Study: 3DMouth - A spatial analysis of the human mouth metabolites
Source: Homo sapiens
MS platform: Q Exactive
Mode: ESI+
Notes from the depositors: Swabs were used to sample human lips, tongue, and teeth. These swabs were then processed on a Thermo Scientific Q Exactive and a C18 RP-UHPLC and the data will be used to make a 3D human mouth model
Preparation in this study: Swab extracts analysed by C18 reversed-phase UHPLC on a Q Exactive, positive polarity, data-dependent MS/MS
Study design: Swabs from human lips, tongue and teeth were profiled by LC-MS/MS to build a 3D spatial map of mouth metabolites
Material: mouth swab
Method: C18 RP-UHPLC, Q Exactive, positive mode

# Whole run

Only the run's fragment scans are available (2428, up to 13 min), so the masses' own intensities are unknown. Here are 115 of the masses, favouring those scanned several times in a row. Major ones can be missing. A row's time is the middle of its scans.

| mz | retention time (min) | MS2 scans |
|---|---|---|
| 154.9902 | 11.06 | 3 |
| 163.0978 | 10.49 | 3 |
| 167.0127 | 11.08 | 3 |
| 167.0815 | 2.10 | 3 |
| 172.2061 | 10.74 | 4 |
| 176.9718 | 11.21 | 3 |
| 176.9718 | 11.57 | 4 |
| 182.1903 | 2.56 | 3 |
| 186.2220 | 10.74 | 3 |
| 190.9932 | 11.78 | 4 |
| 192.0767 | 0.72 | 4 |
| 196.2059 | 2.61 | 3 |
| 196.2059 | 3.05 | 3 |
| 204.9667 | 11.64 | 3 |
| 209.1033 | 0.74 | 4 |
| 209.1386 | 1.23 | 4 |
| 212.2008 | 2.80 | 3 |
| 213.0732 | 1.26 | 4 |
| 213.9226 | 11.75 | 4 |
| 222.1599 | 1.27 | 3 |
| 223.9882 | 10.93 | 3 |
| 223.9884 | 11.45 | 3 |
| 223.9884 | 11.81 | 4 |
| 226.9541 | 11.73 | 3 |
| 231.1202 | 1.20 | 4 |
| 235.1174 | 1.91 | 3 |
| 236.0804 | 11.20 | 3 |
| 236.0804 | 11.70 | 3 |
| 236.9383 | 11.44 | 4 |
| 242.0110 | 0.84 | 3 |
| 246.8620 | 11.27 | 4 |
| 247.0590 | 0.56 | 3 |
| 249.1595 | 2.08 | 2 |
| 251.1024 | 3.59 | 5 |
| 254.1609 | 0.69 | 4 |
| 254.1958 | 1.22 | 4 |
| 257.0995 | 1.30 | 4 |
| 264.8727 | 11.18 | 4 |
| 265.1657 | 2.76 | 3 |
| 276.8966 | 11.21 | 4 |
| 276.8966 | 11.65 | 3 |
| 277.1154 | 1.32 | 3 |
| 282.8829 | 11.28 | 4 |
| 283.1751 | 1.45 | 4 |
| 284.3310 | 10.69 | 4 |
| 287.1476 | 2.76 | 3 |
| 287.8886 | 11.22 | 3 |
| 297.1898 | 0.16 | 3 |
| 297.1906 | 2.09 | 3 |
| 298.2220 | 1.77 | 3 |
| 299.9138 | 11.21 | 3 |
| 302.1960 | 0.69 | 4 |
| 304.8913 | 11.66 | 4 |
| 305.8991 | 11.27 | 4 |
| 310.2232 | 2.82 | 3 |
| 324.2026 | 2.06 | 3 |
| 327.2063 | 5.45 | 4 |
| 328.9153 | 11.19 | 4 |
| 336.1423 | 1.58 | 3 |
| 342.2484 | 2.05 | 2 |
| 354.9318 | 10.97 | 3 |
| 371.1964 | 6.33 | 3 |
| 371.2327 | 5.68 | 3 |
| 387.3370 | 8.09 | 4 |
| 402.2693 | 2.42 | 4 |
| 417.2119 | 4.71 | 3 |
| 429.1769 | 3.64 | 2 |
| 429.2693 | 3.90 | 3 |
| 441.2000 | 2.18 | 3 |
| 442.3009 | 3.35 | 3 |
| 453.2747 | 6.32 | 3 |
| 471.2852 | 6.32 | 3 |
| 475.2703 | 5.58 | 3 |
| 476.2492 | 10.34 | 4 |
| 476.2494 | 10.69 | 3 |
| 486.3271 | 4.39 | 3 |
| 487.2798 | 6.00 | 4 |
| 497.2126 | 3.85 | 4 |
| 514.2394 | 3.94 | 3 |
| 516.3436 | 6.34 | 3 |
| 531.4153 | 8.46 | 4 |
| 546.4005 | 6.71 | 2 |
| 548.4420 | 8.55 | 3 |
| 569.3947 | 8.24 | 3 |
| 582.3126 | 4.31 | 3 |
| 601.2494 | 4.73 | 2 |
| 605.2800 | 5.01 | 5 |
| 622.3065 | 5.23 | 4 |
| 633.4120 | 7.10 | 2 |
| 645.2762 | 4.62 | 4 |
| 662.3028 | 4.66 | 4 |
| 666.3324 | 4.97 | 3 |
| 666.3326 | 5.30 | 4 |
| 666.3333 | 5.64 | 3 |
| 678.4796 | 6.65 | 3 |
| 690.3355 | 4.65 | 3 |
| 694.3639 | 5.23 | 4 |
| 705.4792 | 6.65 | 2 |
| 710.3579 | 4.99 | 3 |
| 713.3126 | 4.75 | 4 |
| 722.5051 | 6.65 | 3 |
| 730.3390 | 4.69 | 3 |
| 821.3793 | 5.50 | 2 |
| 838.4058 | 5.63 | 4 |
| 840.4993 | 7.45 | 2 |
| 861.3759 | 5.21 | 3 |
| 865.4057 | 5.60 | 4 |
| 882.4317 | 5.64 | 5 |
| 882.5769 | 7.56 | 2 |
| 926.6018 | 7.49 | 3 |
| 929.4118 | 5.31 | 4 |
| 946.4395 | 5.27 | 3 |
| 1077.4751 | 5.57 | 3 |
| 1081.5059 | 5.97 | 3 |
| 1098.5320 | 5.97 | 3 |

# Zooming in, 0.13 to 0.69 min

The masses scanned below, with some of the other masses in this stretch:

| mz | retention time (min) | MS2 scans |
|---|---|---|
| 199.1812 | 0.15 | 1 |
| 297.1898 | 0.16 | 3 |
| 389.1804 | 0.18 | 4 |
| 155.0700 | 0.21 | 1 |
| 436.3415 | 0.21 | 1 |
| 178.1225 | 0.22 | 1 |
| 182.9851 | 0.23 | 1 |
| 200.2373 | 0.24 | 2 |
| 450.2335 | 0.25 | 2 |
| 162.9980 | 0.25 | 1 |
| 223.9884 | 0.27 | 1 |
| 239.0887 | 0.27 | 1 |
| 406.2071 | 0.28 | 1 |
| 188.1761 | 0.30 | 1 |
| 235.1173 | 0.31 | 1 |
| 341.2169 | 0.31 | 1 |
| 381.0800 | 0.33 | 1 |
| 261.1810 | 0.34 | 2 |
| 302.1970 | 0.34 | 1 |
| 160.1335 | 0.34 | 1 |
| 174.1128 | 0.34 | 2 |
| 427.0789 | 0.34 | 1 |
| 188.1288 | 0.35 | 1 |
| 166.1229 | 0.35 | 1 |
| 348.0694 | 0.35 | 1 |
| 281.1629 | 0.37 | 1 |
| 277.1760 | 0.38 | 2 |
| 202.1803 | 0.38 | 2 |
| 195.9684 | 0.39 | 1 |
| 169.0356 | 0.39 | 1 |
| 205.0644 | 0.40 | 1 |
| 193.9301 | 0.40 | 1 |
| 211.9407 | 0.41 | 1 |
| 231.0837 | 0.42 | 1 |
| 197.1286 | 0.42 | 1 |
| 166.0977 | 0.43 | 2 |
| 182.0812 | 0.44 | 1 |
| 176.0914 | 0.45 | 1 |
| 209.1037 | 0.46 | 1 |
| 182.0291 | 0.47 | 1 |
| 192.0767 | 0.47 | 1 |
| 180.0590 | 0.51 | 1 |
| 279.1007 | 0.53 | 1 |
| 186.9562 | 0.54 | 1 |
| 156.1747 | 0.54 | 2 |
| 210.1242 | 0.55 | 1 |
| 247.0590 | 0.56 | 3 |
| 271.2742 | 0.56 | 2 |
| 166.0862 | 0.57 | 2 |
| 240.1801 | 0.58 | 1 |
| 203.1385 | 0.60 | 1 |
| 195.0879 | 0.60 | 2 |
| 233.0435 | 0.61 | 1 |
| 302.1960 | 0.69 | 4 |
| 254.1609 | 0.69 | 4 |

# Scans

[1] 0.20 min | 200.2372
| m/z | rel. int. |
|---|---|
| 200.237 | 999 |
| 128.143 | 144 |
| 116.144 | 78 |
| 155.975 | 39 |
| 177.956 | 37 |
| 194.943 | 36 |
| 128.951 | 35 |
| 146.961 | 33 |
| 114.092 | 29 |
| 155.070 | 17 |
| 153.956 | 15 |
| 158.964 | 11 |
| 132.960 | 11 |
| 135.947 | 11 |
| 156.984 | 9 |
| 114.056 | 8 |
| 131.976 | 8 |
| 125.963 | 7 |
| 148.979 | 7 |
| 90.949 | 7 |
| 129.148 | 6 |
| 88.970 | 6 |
Best ion formula, uncertain: C13H30N+. This scan alone may not settle the call.

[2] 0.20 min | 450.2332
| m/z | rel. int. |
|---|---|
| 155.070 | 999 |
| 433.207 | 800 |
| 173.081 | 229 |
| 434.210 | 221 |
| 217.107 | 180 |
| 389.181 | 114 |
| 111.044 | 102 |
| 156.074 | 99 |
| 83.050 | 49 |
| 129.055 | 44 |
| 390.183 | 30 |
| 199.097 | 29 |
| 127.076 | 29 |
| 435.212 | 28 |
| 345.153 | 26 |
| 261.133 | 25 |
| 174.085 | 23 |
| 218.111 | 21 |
Mass differences fit NH3 to 433.207. [M+NH4]+ of C20H32O10, probably 1,4,7,14,17,20-hexaoxacyclohexacosane-8,13,21,26-tetrone, O=C1CCCCC(=O)OCCOCCOC(=O)CCCCC(=O)OCCOCCO1. Likely class: Carboxylic acids and derivatives.
Chance of each structure for C20H32O10 [M+NH4]+:
  1,4,7,14,17,20-hexaoxacyclohexacosane-8,13,21,26-tetrone, O=C1CCCCC(=O)OCCOCCOC(=O)CCCCC(=O)OCCOCCO1 (0.74)
  something else (0.26)

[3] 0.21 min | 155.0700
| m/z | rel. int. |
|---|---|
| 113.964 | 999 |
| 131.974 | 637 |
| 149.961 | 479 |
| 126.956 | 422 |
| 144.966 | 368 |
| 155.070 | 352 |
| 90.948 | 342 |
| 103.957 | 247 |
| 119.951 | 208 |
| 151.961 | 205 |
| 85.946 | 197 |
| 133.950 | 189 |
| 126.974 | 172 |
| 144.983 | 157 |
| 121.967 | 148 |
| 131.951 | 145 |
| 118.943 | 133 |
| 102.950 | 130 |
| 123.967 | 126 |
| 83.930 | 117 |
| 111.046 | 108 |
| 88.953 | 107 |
Best ion formula, uncertain: C8H11O3+. Possibly formed in the source. Much of the strong signal is not assigned to this ion.

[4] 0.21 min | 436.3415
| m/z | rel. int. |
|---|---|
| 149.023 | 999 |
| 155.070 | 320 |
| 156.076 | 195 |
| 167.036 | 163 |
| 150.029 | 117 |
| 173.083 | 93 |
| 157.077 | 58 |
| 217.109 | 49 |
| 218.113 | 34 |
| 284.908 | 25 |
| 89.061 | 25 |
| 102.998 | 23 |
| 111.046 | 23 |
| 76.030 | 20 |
C26H46NO4+; most likely C26H42O4 as [M+NH4]+. No structure assigned. Likely class: Benzene and substituted derivatives. This scan alone may not settle the call.
Chance of each structure for C26H42O4 [M+NH4]+:
  Dinonyl phthalate, CCCCCCCCCOC(=O)c1ccccc1C(=O)OCCCCCCCCC (0.07)
  dinonan-2-yl benzene-1,3-dicarboxylate, CCCCCCCC(C)OC(=O)c1cccc(C(=O)OC(C)CCCCCCC)c1 (0.03)
  something else (0.90)

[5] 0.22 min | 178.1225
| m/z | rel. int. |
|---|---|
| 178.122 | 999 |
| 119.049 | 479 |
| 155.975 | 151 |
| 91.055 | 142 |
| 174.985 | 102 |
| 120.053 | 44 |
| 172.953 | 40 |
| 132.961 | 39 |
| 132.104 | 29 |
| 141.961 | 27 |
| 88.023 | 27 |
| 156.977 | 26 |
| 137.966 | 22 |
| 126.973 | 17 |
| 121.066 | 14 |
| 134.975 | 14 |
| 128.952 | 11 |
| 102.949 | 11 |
Mass differences fit C3H9N to 119.049. Assigned ions: 119.049 C8H7O+, 91.055 C7H7+. Best ion formula, uncertain: C11H16NO+.

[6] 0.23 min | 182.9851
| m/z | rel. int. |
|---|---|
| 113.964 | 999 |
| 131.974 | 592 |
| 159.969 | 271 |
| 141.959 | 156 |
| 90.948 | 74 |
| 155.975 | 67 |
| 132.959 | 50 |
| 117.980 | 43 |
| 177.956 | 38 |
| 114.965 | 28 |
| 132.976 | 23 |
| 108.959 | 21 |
Reads as inorganic or metal-containing ion.

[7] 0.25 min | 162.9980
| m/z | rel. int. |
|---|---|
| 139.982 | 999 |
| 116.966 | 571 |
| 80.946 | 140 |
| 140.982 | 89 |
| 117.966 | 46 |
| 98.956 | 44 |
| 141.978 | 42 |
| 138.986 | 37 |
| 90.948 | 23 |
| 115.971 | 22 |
Reads as inorganic or metal-containing ion.

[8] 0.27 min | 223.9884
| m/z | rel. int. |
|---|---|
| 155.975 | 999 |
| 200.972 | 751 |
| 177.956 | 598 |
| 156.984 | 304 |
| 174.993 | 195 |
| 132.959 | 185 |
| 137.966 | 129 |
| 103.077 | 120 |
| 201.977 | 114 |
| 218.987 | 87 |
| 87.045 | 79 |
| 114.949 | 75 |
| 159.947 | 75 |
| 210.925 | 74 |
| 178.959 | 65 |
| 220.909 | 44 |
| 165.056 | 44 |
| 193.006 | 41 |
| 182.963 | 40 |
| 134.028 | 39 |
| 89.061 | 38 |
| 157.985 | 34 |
Reads as inorganic or metal-containing ion.

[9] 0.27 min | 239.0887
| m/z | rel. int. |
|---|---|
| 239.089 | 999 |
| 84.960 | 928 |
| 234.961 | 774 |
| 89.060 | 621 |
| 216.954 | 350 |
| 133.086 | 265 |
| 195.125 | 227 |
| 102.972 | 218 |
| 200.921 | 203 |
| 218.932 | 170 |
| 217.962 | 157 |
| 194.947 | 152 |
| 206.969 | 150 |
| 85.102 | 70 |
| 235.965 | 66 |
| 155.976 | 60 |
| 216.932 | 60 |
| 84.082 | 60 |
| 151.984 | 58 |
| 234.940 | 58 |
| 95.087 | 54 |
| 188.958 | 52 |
Reads as inorganic or metal-containing ion. This scan alone may not settle the call.

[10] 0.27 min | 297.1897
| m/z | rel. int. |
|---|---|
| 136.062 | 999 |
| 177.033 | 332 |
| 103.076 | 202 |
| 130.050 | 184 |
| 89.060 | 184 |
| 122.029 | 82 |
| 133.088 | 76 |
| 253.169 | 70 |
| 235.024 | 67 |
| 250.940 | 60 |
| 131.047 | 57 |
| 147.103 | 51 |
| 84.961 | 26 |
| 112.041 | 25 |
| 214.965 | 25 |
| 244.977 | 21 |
Best ion formula, uncertain: C13H29O7+. This scan alone may not settle the call. Much of the strong signal is not assigned to this ion.

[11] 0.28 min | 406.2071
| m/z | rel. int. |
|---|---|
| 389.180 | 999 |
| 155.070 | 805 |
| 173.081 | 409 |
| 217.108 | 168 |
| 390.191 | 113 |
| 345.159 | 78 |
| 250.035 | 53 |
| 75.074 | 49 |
Mass differences fit NH3 to 389.180. Tentatively 1,4,7,14,17-pentaoxacyclotricosane-8,13,18,23-tetrone, O=C1CCCCC(=O)OCCOC(=O)CCCCC(=O)OCCOCCO1 or a related isomer (C18H28O9, [M+NH4]+). Likely class: Carboxylic acids and derivatives.
Chance of each structure for C18H28O9 [M+NH4]+:
  1,4,7,14,17-pentaoxacyclotricosane-8,13,18,23-tetrone, O=C1CCCCC(=O)OCCOC(=O)CCCCC(=O)OCCOCCO1 (0.38)
  something else (0.62)

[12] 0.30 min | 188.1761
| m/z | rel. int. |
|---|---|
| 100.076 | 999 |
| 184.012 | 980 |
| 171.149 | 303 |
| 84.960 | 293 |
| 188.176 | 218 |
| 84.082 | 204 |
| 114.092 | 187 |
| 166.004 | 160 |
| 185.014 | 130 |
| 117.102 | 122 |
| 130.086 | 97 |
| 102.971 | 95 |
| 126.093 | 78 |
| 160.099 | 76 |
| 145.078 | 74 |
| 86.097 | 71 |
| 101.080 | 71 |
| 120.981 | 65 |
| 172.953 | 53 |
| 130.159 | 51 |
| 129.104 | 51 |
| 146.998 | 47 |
Mass differences fit NH3 to 171.149. Fragments: 171.149 C9H19N2O+, 114.092 C6H12NO+, 100.076 C5H10NO+, 84.082 C5H10N+. Tentatively N1-Acetylspermidine, CC(=O)NCCCNCCCCN or a related isomer (C9H21N3O, [M+H]+). Likely class: Carboximidic acids and derivatives.
Chance of each structure for C9H21N3O [M+H]+:
  N1-Acetylspermidine, CC(=O)NCCCNCCCCN (0.18)
  something else (0.82)

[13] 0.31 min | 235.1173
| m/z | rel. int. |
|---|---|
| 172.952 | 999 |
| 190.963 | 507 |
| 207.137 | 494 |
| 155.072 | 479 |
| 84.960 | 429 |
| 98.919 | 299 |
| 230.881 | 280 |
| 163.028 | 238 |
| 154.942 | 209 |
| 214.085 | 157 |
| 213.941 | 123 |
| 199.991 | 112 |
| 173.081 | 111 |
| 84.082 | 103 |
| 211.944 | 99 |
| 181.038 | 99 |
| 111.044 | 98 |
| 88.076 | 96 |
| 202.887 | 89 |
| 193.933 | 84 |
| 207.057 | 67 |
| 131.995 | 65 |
Small ions: 88.076 C4H10NO+, 84.082 C5H10N+.

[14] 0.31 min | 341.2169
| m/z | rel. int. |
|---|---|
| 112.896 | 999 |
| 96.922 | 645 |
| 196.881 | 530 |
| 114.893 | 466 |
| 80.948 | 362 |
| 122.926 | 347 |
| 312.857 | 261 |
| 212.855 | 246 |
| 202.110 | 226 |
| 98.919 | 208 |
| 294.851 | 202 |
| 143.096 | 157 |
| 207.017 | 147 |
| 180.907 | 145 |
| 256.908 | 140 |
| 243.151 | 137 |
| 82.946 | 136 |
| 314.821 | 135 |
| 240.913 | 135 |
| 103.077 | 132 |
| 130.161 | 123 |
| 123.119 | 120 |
Best ion formula, uncertain: C15H33O8+. This scan alone may not settle the call. Much of the strong signal is not assigned to this ion.

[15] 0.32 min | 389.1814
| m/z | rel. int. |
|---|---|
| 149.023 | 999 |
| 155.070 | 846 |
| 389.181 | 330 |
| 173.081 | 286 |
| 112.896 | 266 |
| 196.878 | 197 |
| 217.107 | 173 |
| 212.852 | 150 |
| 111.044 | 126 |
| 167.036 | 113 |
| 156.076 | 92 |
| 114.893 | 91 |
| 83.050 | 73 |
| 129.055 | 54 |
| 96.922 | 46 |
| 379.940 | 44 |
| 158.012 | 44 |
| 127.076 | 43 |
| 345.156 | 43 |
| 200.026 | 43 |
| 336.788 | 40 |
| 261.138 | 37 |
Assigned product ions: 217.107 C10H17O5+, 149.023 C8H5O3+, 111.044 C6H7O2+. Tentatively 1,4,7,14,17-pentaoxacyclotricosane-8,13,18,23-tetrone, O=C1CCCCC(=O)OCCOC(=O)CCCCC(=O)OCCOCCO1 or a related isomer (C18H28O9, [M+H]+).
Chance of each structure:
  1,4,7,14,17-pentaoxacyclotricosane-8,13,18,23-tetrone, O=C1CCCCC(=O)OCCOC(=O)CCCCC(=O)OCCOCCO1 as [M+H]+ (0.27)
  O=C(O)CCCCC(=O)OCCOCCOCCOC(=O)CCCCC(=O)O as [M+H-H2O]+ (0.05)
  something else (0.68)

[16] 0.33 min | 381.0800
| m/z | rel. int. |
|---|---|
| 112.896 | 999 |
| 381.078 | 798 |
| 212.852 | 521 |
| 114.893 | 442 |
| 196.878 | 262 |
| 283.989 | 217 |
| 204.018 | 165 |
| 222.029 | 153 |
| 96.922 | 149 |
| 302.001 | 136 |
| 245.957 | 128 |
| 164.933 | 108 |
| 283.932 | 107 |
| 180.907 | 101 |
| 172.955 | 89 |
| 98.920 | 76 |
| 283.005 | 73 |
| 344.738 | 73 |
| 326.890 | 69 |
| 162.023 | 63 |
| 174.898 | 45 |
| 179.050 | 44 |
Reads as inorganic or metal-containing ion.

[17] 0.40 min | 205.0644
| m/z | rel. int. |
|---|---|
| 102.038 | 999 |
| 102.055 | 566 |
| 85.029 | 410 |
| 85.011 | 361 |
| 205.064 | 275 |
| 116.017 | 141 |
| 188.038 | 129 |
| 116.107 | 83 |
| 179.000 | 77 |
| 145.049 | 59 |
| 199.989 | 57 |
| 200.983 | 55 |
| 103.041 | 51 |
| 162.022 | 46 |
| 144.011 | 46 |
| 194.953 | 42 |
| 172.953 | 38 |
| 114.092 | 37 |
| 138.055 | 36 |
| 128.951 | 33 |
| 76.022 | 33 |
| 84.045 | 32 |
Assigned product ions: 102.055 C4H8NO2+, 102.038 C4H8NS+, 85.029 C4H5O2+, 85.011 C4H5S+. Ion formula C7H13N2O3S+; adduct and structure open. Likely class: Carboxylic acids and derivatives.
Chance of each structure for C7H12N2O3S [M+H]+:
  2-[(2-methyl-1,3-thiazolidine-4-carbonyl)amino]acetic acid, CC1NC(C(=O)NCC(=O)O)CS1 (0.08)
  C=CSCC(N)C(=O)NCC(=O)O (in silico) (0.04)
  something else (0.88)

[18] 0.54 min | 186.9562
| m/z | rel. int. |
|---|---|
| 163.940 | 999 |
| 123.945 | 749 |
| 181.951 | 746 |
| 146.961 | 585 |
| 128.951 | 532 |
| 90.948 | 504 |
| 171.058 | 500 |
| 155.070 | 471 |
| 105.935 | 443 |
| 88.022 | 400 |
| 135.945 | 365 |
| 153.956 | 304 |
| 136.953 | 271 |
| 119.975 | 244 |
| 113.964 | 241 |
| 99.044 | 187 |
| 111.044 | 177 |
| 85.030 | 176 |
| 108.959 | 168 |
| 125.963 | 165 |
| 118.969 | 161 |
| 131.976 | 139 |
Reads as inorganic or metal-containing ion.

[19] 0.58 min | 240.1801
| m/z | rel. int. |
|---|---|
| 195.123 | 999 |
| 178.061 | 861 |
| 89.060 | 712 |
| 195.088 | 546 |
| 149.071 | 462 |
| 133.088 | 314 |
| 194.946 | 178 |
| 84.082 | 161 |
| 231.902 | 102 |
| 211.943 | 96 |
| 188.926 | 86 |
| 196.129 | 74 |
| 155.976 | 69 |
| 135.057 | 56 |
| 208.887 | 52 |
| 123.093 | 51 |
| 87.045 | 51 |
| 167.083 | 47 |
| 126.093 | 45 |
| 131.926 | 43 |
Mass differences fit C2H7N to 195.123. Assigned product ions: 195.123 C8H19O5+, 89.060 C4H9O2+, 87.045 C4H7O2+. C10H26NO5+; most likely C10H22O5 as [M+NH4]+. No structure assigned. Much of the strong signal is not assigned to this ion.

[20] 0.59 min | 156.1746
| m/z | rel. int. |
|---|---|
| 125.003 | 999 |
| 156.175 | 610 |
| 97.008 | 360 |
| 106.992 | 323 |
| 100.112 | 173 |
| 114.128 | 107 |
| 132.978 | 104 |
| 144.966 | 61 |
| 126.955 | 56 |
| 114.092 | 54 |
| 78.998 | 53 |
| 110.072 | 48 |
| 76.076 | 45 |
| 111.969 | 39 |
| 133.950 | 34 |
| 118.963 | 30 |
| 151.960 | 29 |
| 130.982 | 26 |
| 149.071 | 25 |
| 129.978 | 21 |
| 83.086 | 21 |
Mass differences fit C3H6 to 114.128, C4H8 to 100.112. Fragment formulas: 114.128 C7H16N+, 100.112 C6H14N+. Ion formula C10H22N+; adduct and structure open. Much of the strong signal is not assigned to this ion.

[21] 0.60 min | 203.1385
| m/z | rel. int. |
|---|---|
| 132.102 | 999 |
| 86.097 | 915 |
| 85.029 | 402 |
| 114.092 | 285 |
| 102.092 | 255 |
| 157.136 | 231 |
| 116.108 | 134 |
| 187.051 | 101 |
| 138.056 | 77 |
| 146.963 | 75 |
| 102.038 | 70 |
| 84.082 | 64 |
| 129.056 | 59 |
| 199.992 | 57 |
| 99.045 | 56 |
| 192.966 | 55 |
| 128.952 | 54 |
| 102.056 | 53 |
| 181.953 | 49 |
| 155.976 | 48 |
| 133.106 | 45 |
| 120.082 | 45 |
Fragment formulas: 132.102 C6H14NO2+, 86.097 C5H12N+, 85.029 C4H5O2+. Tentatively Ala-Leu, CC(C)CC(NC(=O)C(C)N)C(=O)O or a related isomer (C9H18N2O3, [M+H]+). Likely class: Carboxylic acids and derivatives.

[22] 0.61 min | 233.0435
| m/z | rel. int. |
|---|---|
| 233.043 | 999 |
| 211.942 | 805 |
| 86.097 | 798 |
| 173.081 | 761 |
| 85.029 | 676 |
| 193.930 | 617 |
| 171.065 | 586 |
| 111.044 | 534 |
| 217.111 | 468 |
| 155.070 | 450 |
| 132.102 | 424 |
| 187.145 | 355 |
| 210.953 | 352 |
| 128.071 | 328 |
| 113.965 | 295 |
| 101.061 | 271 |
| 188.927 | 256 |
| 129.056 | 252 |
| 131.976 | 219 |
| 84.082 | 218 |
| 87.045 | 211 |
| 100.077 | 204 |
Small ions: 87.045 C4H7O2+, 84.082 C5H10N+.

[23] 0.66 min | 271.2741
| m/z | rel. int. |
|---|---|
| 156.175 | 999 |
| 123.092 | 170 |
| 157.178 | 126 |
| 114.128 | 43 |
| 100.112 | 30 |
C16H35N2O+; most likely C16H34N2O as [M+H]+. No structure assigned. Likely class: Carboxylic acids and derivatives.

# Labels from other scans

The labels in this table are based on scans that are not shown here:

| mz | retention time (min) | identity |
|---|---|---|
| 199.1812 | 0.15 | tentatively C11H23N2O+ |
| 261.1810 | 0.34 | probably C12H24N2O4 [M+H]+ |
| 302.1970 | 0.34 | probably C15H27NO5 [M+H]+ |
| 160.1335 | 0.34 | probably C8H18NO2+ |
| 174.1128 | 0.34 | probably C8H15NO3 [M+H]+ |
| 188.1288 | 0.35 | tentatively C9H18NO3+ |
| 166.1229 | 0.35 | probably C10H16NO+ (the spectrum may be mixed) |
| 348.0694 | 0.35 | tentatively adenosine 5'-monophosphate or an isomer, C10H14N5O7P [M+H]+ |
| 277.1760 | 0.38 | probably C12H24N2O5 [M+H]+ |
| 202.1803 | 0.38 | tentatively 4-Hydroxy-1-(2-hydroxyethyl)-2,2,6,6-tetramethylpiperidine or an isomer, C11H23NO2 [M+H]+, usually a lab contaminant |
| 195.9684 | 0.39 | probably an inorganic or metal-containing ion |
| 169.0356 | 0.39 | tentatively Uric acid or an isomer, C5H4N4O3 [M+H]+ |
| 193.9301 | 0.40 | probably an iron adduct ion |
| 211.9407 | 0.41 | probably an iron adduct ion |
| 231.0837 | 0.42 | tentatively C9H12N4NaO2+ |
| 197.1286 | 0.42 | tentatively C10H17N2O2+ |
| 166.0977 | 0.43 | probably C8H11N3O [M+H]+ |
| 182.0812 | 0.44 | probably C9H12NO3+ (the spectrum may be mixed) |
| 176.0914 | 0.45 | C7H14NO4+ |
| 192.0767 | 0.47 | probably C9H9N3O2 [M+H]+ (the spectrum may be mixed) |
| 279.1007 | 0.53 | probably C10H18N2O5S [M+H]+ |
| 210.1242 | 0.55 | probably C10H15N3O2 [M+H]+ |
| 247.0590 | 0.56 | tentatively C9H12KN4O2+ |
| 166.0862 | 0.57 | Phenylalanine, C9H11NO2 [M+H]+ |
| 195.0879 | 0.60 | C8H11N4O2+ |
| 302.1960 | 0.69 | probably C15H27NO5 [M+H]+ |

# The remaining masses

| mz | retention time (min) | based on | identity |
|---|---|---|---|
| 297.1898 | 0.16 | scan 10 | tentatively C13H29O7+ (the spectrum may be mixed) |
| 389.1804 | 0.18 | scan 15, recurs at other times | tentatively 1,4,7,14,17-pentaoxacyclotricosane-8,13,18,23-tetrone or an isomer, C18H28O9 [M+H]+, usually a lab contaminant (perhaps background, or a peak's tail) |
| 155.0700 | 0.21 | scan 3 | tentatively C8H11O3+ (the spectrum may be mixed) |
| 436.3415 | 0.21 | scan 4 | probably C26H42O4 [M+NH4]+ |
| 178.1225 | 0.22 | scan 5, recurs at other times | tentatively C11H16NO+ (perhaps background, or a peak's tail) |
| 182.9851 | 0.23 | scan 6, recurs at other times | probably an inorganic or metal-containing ion (perhaps background, or a peak's tail) |
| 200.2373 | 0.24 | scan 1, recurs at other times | tentatively C13H30N+ (perhaps background, or a peak's tail) |
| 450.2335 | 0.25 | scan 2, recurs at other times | likely 1,4,7,14,17,20-hexaoxacyclohexacosane-8,13,21,26-tetrone, C20H32O10 [M+NH4]+, usually a lab contaminant (perhaps background, or a peak's tail) |
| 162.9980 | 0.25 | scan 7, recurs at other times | probably an inorganic or metal-containing ion (perhaps background, or a peak's tail) |
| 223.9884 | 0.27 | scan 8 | probably an inorganic or metal-containing ion |
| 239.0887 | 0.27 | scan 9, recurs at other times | probably an inorganic or metal-containing ion (perhaps background, or a peak's tail) |
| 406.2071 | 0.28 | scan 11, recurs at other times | tentatively 1,4,7,14,17-pentaoxacyclotricosane-8,13,18,23-tetrone or an isomer, C18H28O9 [M+NH4]+, usually a lab contaminant (perhaps background, or a peak's tail) |
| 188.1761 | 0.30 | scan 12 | tentatively N1-Acetylspermidine or an isomer, C9H21N3O [M+H]+ |
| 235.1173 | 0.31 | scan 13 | unknown |
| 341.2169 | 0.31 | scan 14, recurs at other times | tentatively C15H33O8+ (the spectrum may be mixed) (perhaps background, or a peak's tail) |
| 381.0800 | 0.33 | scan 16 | probably an inorganic or metal-containing ion |
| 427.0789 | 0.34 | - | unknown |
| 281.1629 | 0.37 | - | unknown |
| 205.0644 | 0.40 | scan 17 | C7H13N2O3S+ |
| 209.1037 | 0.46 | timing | probably [M+NH4]+ of the molecule that gives 192.0767 (C9H9N3O2) |
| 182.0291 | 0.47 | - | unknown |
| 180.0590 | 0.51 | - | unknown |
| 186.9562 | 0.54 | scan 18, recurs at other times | probably an inorganic or metal-containing ion (perhaps background, or a peak's tail) |
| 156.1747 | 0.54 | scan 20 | probably C10H22N+ (the spectrum may be mixed) |
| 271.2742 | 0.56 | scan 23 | probably C16H34N2O [M+H]+ |
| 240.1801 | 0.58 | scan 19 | probably C10H22O5 [M+NH4]+ (the spectrum may be mixed) |
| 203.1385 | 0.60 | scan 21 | tentatively Ala-Leu or an isomer, C9H18N2O3 [M+H]+ |
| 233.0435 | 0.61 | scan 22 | unknown |
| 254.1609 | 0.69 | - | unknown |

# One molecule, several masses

- At 0.47 min, 2 masses probably come from one molecule, C9H9N3O2: 192.0767 [M+H]+ and 209.1037 [M+NH4]+.